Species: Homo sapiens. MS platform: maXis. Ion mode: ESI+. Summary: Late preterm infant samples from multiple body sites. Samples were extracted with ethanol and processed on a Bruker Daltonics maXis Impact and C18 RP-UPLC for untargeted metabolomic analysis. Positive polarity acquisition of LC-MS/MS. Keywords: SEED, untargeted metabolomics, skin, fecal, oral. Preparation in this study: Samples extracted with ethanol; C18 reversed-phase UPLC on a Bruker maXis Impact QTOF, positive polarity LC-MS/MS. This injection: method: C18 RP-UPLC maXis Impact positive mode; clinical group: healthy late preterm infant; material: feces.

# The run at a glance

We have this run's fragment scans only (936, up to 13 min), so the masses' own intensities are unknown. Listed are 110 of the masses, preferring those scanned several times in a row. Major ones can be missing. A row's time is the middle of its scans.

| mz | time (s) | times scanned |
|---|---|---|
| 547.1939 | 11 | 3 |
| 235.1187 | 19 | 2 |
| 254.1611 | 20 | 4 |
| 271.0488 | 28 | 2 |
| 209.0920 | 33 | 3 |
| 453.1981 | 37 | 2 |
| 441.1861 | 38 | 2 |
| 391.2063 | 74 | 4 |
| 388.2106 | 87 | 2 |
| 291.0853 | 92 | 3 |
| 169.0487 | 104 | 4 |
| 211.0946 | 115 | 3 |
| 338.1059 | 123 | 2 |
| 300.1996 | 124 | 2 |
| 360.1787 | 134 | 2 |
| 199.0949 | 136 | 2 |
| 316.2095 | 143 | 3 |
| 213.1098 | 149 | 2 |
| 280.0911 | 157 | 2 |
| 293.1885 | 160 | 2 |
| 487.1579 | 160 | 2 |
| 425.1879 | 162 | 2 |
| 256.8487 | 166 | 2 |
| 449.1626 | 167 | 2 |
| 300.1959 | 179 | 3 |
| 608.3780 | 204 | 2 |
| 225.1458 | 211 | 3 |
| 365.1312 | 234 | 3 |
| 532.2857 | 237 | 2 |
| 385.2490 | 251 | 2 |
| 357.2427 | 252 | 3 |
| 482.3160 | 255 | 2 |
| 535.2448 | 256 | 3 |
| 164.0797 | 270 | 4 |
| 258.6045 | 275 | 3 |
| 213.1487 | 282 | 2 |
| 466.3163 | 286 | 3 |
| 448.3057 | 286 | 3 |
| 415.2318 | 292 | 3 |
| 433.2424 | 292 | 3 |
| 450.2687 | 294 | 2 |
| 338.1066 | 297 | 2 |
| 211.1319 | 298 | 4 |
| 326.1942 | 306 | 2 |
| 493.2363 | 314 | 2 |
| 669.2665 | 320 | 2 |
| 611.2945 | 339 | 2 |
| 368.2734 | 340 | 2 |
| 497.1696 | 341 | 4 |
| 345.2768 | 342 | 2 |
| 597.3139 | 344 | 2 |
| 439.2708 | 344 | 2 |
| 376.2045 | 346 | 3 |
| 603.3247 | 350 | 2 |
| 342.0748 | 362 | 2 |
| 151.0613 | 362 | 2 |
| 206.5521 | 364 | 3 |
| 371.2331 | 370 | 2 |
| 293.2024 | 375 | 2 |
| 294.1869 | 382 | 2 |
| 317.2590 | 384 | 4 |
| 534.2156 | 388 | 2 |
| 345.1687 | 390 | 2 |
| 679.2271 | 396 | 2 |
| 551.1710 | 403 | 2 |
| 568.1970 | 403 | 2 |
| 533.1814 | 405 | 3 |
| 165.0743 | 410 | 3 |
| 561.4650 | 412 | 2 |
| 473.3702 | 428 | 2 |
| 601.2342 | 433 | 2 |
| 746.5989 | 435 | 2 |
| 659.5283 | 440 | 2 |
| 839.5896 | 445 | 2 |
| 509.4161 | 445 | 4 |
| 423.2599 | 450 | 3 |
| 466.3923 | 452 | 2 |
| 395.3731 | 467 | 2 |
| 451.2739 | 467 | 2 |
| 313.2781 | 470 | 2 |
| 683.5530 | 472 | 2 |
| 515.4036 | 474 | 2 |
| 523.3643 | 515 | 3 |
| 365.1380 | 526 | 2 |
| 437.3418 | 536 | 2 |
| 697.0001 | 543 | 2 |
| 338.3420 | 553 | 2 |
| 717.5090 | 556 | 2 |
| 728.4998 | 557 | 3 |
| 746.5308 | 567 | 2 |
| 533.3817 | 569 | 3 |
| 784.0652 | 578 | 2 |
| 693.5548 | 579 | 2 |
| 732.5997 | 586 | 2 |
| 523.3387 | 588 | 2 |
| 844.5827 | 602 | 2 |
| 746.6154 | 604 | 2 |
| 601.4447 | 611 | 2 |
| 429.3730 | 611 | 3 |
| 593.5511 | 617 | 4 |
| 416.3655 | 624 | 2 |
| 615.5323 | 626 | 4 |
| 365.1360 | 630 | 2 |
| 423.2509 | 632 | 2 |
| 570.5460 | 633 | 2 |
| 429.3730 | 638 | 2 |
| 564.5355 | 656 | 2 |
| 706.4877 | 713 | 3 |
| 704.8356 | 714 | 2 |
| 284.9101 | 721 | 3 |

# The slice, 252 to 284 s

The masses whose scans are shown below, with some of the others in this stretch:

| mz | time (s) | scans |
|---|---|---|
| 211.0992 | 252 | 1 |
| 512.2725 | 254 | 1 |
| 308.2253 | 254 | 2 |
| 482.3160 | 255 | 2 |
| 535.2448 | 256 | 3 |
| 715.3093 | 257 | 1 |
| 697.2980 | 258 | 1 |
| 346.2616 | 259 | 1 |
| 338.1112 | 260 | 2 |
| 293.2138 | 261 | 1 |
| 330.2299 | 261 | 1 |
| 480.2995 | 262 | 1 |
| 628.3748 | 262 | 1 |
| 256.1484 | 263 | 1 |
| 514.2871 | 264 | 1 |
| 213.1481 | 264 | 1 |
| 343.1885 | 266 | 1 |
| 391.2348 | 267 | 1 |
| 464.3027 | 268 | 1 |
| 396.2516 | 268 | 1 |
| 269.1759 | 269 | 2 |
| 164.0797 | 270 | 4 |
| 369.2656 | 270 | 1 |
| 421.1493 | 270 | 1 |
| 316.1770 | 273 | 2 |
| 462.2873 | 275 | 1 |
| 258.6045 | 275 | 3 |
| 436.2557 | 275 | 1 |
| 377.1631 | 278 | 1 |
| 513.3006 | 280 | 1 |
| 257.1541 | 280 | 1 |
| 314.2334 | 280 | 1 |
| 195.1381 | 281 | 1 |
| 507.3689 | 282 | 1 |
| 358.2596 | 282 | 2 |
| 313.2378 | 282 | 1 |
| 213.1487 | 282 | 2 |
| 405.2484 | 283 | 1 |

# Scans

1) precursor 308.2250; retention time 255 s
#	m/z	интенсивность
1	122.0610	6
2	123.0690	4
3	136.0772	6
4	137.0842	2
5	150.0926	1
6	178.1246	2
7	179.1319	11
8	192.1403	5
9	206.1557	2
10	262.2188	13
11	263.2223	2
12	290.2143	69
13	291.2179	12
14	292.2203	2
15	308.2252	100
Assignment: Neutral losses: H2O to 290.2143, CH2O2 to 262.2188. By mass alone: 122.0610 C7H8NO+. Candidate ion formulas, none certain: C15H34NO3S+, score 0.13. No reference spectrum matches.

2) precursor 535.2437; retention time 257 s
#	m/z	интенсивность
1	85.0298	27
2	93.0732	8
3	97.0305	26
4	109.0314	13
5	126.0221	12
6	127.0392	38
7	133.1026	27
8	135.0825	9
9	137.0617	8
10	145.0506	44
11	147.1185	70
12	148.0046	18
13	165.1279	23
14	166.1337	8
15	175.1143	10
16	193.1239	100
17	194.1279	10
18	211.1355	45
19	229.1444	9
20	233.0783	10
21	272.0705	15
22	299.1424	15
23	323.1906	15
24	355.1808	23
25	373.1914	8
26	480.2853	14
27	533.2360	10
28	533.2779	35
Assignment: Neutral losses: C6H12O6 to 355.1808, C12H20O10 to 211.1355. No formula scored well. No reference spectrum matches.

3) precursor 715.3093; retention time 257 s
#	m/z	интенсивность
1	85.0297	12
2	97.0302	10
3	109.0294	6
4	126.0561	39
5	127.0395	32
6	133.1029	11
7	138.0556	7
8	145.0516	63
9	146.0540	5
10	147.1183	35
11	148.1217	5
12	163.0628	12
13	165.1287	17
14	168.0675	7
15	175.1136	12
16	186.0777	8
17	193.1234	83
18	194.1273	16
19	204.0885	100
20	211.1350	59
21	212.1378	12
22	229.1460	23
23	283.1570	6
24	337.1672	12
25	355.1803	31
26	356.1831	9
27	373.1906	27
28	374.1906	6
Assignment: By mass alone: 138.0556 C7H8NO2+, 127.0395 C6H7O3+, 126.0561 C6H8NO2+, 109.0294 C6H5O2+. No formula scored well. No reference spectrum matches.

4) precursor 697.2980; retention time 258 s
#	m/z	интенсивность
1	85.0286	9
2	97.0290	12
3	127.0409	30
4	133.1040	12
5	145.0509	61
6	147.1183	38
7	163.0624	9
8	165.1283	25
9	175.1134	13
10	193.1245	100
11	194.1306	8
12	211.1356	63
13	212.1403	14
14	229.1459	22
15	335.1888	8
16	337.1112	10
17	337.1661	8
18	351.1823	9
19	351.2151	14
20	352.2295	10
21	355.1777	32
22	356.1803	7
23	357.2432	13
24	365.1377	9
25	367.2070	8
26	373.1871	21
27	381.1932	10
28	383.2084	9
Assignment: By mass alone: 165.1283 C11H17O+, 97.0290 C5H5O2+, 85.0286 C4H5O2+. No formula scored well. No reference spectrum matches.

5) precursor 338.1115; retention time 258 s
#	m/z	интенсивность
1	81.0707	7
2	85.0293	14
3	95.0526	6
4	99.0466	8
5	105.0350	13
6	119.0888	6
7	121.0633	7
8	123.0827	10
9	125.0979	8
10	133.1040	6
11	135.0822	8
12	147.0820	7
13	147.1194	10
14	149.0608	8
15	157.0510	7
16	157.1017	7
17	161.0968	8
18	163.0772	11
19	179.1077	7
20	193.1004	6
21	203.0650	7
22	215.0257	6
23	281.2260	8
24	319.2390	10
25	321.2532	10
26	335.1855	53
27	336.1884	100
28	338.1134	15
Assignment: By mass alone: 157.1017 C12H13+, 85.0293 C4H5O2+, 81.0707 C6H9+. No formula scored well. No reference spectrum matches.

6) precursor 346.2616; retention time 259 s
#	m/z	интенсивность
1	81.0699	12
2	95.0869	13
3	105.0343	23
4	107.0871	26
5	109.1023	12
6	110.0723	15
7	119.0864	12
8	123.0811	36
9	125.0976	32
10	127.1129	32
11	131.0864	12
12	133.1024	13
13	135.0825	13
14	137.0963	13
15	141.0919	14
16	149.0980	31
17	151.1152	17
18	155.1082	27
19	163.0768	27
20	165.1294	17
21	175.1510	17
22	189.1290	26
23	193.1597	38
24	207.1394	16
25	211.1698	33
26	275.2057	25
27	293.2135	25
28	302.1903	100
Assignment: Tentative composition C18H36NO5+. This scan alone may not settle the call.

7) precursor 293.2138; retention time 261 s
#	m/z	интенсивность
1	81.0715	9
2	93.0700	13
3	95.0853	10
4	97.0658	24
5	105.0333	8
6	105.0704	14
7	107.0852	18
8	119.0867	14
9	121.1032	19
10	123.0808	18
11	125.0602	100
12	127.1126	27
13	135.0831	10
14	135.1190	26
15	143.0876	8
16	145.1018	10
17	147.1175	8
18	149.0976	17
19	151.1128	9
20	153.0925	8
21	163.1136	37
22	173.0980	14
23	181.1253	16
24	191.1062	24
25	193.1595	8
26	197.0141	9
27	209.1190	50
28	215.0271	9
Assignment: Tentative composition C18H29O3+. Estimated probability 0.74.
Assigned peaks: 93.0700 = C7H9+ | 95.0853 = C7H11+ | 97.0658 = C6H9O+ | 105.0333 = C7H5O+ | 105.0704 = C8H9+ | 107.0852 = C8H11+ | 119.0867 = C9H11+ | 123.0808 = C8H11O+ | 125.0602 = C7H9O2+ | 127.1126 = C8H15O+ | 145.1018 = C11H13+ | 147.1175 = C11H15+ | 151.1128 = C10H15O+ | 191.1062 = C12H15O2+ | 193.1595 = C13H21O+

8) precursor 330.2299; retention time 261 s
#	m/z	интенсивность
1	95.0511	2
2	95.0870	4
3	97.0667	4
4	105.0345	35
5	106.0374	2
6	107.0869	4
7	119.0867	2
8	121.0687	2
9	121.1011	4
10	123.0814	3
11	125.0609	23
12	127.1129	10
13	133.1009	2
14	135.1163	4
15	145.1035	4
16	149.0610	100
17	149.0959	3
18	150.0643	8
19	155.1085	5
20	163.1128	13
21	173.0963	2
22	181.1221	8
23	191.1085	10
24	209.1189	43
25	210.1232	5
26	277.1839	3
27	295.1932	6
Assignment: Tentative composition C17H32NO5+. This scan alone may not settle the call.

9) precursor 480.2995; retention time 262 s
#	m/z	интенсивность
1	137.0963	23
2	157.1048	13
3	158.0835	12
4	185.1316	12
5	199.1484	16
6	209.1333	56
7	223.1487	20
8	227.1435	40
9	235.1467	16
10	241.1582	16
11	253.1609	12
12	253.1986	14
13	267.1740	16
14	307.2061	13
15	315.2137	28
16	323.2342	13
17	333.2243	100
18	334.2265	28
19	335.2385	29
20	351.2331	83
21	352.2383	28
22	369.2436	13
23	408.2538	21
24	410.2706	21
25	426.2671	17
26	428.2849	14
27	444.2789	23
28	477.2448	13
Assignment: Neutral losses: 2 H2O to 444.2789, 3 H2O to 426.2671. No formula scored well. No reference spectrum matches.

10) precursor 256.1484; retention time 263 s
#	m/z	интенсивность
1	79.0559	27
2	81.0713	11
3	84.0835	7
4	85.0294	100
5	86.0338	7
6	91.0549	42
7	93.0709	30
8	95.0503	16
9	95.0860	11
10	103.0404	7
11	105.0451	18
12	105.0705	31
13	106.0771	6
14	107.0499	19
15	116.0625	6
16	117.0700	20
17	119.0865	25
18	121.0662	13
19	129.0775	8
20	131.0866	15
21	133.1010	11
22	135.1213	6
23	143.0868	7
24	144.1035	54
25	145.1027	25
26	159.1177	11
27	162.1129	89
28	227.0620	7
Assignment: By mass alone: 133.1010 C10H13+, 119.0865 C9H11+, 107.0499 C7H7O+, 105.0705 C8H9+, 95.0860 C7H11+, 95.0503 C6H7O+, 93.0709 C7H9+, 91.0549 C7H7+. Possible markers: 91.0549 (benzyl or tropylium). No formula scored well. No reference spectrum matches.

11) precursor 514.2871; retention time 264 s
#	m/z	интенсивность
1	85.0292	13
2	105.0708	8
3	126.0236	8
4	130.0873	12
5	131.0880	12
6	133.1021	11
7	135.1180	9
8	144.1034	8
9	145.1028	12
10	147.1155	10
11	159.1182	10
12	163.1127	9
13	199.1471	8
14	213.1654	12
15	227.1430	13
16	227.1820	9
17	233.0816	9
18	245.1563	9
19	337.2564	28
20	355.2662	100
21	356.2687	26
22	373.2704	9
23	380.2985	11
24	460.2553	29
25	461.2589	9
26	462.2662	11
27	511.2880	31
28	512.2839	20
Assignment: Tentative composition C26H44NO7S+. This scan alone may not settle the call. Estimated probability 0.68.
Assigned peaks: 85.0292 = C4H5O2+ | 105.0708 = C8H9+ | 130.0873 = C6H12NO2+ | 131.0880 = C7H15S+ | 133.1021 = C10H13+ | 163.1127 = C11H15O+ | 199.1471 = C15H19+ | 213.1654 = C13H25S+ | 227.1430 = C16H19O+ | 227.1820 = C14H27S+ | 233.0816 = C13H13O4+ | 245.1563 = C13H25O2S+ | 355.2662 = C21H39O2S+

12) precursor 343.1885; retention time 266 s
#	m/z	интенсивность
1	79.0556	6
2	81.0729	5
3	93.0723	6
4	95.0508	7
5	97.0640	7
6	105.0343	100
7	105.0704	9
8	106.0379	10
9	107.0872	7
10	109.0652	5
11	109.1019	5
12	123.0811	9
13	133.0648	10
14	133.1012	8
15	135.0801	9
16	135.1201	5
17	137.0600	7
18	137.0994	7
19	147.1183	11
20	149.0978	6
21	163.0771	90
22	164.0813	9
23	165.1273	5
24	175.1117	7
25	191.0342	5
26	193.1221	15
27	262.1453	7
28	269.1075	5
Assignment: Tentative composition C14H32O7P+. This spectrum alone may not be enough to confirm it. Estimated probability 0.63.
Assigned peaks: 97.0640 = C6H9O+ | 105.0343 = C7H5O+ | 105.0704 = C8H9+ | 109.0652 = C7H9O+ | 109.1019 = C8H13+ | 123.0811 = C8H11O+ | 133.0648 = C9H9O+ | 133.1012 = C10H13+ | 135.0801 = C9H11O+ | 137.0600 = C8H9O2+ | 165.1273 = C11H17O+ | 175.1117 = C12H15O+ | 193.1221 = C12H17O2+
Candidates for C14H31O7P [M+H]+, with the chance of each: bis(2-butoxyethyl) 2-hydroxyethyl phosphate, CCCCOCCOP(=O)(OCCO)OCCOCCCC (0.12) | not listed (0.88)

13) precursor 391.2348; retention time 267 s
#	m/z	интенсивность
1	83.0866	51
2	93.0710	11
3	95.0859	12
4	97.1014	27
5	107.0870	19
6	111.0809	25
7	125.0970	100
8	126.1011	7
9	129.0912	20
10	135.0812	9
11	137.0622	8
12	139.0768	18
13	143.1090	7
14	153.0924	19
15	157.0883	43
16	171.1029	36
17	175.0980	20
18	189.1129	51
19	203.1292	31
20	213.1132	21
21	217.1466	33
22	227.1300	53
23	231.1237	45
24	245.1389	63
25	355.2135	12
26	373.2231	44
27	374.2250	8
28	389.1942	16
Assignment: Tentative composition C19H35O8+.
Assigned peaks: 83.0866 = C6H11+ | 93.0710 = C7H9+ | 95.0859 = C7H11+ | 97.1014 = C7H13+ | 111.0809 = C7H11O+ | 125.0970 = C8H13O+ | 129.0912 = C7H13O2+ | 135.0812 = C9H11O+ | 189.1129 = C9H17O4+ | 203.1292 = C10H19O4+ | 213.1132 = C11H17O4+ | 231.1237 = C11H19O5+ | 245.1389 = C12H21O5+ | 355.2135 = C19H31O6+ (loss of 2 H2O) | 373.2231 = C19H33O7+ (loss of H2O)

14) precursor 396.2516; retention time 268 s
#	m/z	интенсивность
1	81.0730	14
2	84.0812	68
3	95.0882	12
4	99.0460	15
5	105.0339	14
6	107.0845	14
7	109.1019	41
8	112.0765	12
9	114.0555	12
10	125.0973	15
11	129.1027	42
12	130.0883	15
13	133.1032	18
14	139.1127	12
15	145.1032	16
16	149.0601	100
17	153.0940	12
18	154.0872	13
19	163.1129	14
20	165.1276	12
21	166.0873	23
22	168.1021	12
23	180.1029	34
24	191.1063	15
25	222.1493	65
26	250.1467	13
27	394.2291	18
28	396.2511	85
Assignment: Tentative composition C20H34N3O5+. This scan alone may not settle the call. Estimated probability 0.75.
Assigned peaks: 84.0812 = C5H10N+ | 105.0339 = C7H5O+ | 107.0845 = C8H11+ | 109.1019 = C8H13+ | 112.0765 = C6H10NO+ | 114.0555 = C5H8NO2+ | 129.1027 = C6H13N2O+ | 139.1127 = C9H15O+ | 149.0601 = C9H9O2+ | 154.0872 = C8H12NO2+ | 163.1129 = C11H15O+ | 165.1276 = C11H17O+ | 166.0873 = C9H12NO2+ | 168.1021 = C9H14NO2+ | 180.1029 = C10H14NO2+ | 191.1063 = C12H15O2+ | 222.1493 = C13H20NO2+ | 250.1467 = C17H18N2+• | 396.2511 = precursor

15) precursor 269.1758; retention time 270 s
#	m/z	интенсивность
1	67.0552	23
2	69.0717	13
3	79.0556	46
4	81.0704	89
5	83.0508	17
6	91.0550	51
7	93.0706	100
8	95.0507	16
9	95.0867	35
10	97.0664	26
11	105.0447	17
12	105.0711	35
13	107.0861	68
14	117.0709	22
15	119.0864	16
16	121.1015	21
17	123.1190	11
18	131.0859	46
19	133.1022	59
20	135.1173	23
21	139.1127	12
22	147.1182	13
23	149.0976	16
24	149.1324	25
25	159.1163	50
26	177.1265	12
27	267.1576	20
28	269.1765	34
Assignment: Tentative composition C15H25O4+. This scan alone may not settle the call. Estimated probability 0.76.
Assigned peaks: 67.0552 = C5H7+ | 81.0704 = C6H9+ | 91.0550 = C7H7+ | 93.0706 = C7H9+ | 95.0867 = C7H11+ | 107.0861 = C8H11+ | 117.0709 = C9H9+ | 119.0864 = C9H11+ | 121.1015 = C9H13+ | 131.0859 = C10H11+ | 133.1022 = C10H13+ | 135.1173 = C10H15+ | 139.1127 = C9H15O+ | 149.1324 = C11H17+ | 159.1163 = C12H15+ | 177.1265 = C12H17O+ (loss of C3H8O3) | 269.1765 = precursor

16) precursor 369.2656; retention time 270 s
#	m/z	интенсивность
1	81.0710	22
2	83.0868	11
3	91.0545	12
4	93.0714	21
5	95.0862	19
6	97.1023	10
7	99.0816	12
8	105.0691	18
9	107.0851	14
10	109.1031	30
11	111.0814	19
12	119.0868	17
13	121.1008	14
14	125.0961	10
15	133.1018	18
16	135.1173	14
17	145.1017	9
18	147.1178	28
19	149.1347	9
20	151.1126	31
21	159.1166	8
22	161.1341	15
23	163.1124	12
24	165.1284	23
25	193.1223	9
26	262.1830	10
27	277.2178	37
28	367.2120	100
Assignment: Likely formula C21H36O5 ([M+H]+, ion C21H37O5+). Estimated probability 0.81.
Assigned peaks: 81.0710 = C6H9+ | 91.0545 = C7H7+ | 95.0862 = C7H11+ | 97.1023 = C7H13+ | 99.0816 = C6H11O+ | 105.0691 = C8H9+ | 107.0851 = C8H11+ | 111.0814 = C7H11O+ | 121.1008 = C9H13+ | 125.0961 = C8H13O+ | 133.1018 = C10H13+ | 135.1173 = C10H15+ | 145.1017 = C11H13+ | 147.1178 = C11H15+ | 151.1126 = C10H15O+ | 159.1166 = C12H15+ | 163.1124 = C11H15O+ | 165.1284 = C11H17O+ | 193.1223 = C12H17O2+ | 277.2178 = C18H29O2+ (loss of C3H8O3)

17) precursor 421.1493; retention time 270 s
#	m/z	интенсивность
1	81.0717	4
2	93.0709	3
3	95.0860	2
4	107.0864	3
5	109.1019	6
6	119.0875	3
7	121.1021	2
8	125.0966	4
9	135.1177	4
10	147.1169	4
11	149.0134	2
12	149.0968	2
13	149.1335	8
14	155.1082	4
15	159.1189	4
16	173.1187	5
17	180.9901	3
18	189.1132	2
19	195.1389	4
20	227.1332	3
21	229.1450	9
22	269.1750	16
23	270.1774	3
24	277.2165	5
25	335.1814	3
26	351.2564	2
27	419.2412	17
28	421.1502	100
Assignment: Tentative composition C19H26NaO9+. This scan alone may not settle the call. Estimated probability 0.71.
Assigned peaks: 93.0709 = C7H9+ | 95.0860 = C7H11+ | 107.0864 = C8H11+ | 109.1019 = C8H13+ | 121.1021 = C9H13+ | 125.0966 = C8H13O+ | 135.1177 = C10H15+ | 147.1169 = C11H15+ | 149.0968 = C10H13O+ | 149.1335 = C11H17+ | 189.1132 = C9H17O4+ | 195.1389 = C12H19O2+ | 229.1450 = C12H21O4+ | 269.1750 = C15H25O4+ | 421.1502 = precursor

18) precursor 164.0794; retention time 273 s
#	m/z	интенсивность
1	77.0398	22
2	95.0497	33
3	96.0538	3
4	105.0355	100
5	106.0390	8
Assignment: Tentative composition C10H11O2+. The selected precursor is its M+1 isotope peak.

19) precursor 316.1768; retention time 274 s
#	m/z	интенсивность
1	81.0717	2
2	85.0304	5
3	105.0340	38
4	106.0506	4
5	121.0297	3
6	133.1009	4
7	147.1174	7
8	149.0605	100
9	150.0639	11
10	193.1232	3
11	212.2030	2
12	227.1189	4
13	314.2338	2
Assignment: Likely 2-[2-[2-(2-hydroxyethoxy)ethoxy]ethoxy]ethyl benzoate, O=C(OCCOCCOCCOCCO)c1ccccc1 (C15H22O6, [M+NH4]+). Estimated probability 0.76. Likely class: Benzene and substituted derivatives.
Assigned peaks: 105.0340 = C7H5O+ benzoyl | 133.1009 = C10H13+ | 147.1174 = C11H15+ | 149.0605 = C9H9O2+ (piece *CCOC(=O)c1ccccc1)
Candidates for C15H22O6 [M+NH4]+, with the chance of each: 2-[2-[2-(2-hydroxyethoxy)ethoxy]ethoxy]ethyl benzoate, O=C(OCCOCCOCCOCCO)c1ccccc1 (0.76) | not listed (0.24)

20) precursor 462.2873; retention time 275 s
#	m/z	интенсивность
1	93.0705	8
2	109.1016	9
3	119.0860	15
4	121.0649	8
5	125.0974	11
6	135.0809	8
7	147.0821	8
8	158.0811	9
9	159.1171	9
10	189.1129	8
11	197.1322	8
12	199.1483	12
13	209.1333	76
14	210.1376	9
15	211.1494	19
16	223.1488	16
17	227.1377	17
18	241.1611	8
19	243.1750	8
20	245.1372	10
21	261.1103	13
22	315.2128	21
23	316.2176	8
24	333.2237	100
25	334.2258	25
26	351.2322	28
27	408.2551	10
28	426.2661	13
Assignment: Likely formula C26H39NO6 ([M+H]+, ion C26H40NO6+). Estimated probability 0.79. Likely class: Steroids and steroid derivatives. This scan alone may not settle the call.
Assigned peaks: 93.0705 = C7H9+ | 109.1016 = C8H13+ | 119.0860 = C9H11+ | 121.0649 = C8H9O+ | 135.0809 = C9H11O+ | 158.0811 = C7H12NO3+ | 159.1171 = C12H15+ | 189.1129 = C9H17O4+ | 197.1322 = C15H17+ | 199.1483 = C15H19+ | 209.1333 = C16H17+ | 211.1494 = C16H19+ | 223.1488 = C17H19+ | 243.1750 = C17H23O+ | 245.1372 = C12H21O5+ | 261.1103 = C15H17O4+ | 315.2128 = C24H27+ | 333.2237 = C24H29O+ | 351.2322 = C24H31O2+ | 408.2551 = C26H34NO3+ (loss of 3 H2O) | 426.2661 = C26H36NO4+ (loss of 2 H2O)

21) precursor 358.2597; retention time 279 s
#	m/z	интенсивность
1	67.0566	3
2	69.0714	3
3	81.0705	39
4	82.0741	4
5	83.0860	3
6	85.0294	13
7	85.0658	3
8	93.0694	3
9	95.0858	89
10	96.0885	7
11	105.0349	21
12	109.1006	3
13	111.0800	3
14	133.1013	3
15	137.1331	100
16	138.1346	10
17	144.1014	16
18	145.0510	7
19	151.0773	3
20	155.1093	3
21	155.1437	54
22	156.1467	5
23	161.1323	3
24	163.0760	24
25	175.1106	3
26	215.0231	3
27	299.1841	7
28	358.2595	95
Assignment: Likely formula C19H35NO5 ([M+H]+, ion C19H36NO5+). Estimated probability 0.78.
Assigned peaks: 81.0705 = C6H9+ | 85.0294 = C4H5O2+ | 95.0858 = C7H11+ | 137.1331 = C10H17+ | 144.1014 = C7H14NO2+ | 155.1437 = C10H19O+ | 163.0760 = C10H11O2+ | 299.1841 = C16H27O5+ (loss of C3H9N) | 358.2595 = precursor

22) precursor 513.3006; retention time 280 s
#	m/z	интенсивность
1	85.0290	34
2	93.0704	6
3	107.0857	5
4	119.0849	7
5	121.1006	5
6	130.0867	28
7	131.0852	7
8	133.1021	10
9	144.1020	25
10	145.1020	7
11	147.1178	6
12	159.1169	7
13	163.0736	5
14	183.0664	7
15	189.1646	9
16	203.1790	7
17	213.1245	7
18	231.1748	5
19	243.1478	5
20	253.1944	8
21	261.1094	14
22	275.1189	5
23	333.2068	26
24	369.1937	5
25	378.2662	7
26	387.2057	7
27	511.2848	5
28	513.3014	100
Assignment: Tentative composition C26H45N2O6S+. Estimated probability 0.56.
Assigned peaks: 85.0290 = C4H5O2+ | 93.0704 = C7H9+ | 107.0857 = C8H11+ | 119.0849 = C9H11+ | 121.1006 = C9H13+ | 130.0867 = C6H12NO2+ | 131.0852 = C10H11+ | 133.1021 = C10H13+ | 144.1020 = C7H14NO2+ | 145.1020 = C11H13+ | 147.1178 = C11H15+ | 159.1169 = C12H15+ | 183.0664 = C9H11O4+ | 189.1646 = C14H21+ | 203.1790 = C15H23+ | 213.1245 = C10H17N2O3+ | 231.1748 = C16H23O+ | 243.1478 = C15H19N2O+ | 253.1944 = C19H25+ | 261.1094 = C10H17N2O6+ | 275.1189 = C18H15N2O+ | 387.2057 = C19H33NO5S+• | 513.3014 = precursor
Candidates for C26H44N2O6S [M+H]+, with the chance of each: CCCCCCCC=CC=CC=CC(CC(=O)OC(CC(=O)[O-])C[N+](C)(C)C)SCC(N)C(=O)O (in silico) (0.15) | not listed (0.85)

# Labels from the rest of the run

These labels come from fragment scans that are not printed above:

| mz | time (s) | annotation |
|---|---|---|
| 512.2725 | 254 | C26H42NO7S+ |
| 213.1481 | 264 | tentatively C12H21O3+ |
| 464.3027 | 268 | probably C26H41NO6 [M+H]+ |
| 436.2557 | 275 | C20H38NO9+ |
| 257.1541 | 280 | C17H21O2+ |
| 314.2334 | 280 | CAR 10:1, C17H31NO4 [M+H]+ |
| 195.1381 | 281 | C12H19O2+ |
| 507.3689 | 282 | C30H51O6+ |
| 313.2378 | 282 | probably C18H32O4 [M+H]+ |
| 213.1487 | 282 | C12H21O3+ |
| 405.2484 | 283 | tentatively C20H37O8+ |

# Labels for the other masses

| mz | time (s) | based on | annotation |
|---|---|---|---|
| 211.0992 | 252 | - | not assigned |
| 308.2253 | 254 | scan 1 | not assigned |
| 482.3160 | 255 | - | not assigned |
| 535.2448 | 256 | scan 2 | not assigned |
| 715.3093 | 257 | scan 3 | not assigned |
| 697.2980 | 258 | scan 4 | not assigned |
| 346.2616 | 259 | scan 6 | tentatively C18H36NO5+ |
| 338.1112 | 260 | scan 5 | not assigned |
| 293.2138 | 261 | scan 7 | tentatively C18H29O3+ |
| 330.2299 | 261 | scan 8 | tentatively C17H32NO5+ |
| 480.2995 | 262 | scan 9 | not assigned |
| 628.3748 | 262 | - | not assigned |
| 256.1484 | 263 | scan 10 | not assigned |
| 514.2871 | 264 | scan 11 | tentatively C26H44NO7S+ |
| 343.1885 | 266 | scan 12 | tentatively C14H32O7P+ |
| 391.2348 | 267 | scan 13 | tentatively C19H35O8+ |
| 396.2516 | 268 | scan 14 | tentatively C20H34N3O5+ |
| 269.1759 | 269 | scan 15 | tentatively C15H25O4+ |
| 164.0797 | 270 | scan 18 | perhaps an isotope peak of C10H11O2+ |
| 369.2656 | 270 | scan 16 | probably C21H36O5 [M+H]+ |
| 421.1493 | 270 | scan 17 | tentatively C19H26NaO9+ |
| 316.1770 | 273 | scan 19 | likely 2-[2-[2-(2-hydroxyethoxy)ethoxy]ethoxy]ethyl benzoate, C15H22O6 [M+NH4]+, usually a lab contaminant |
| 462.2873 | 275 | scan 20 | probably C26H39NO6 [M+H]+ |
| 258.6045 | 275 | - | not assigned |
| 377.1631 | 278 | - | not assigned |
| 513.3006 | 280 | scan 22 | tentatively C26H45N2O6S+ |
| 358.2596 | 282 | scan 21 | probably C19H35NO5 [M+H]+ |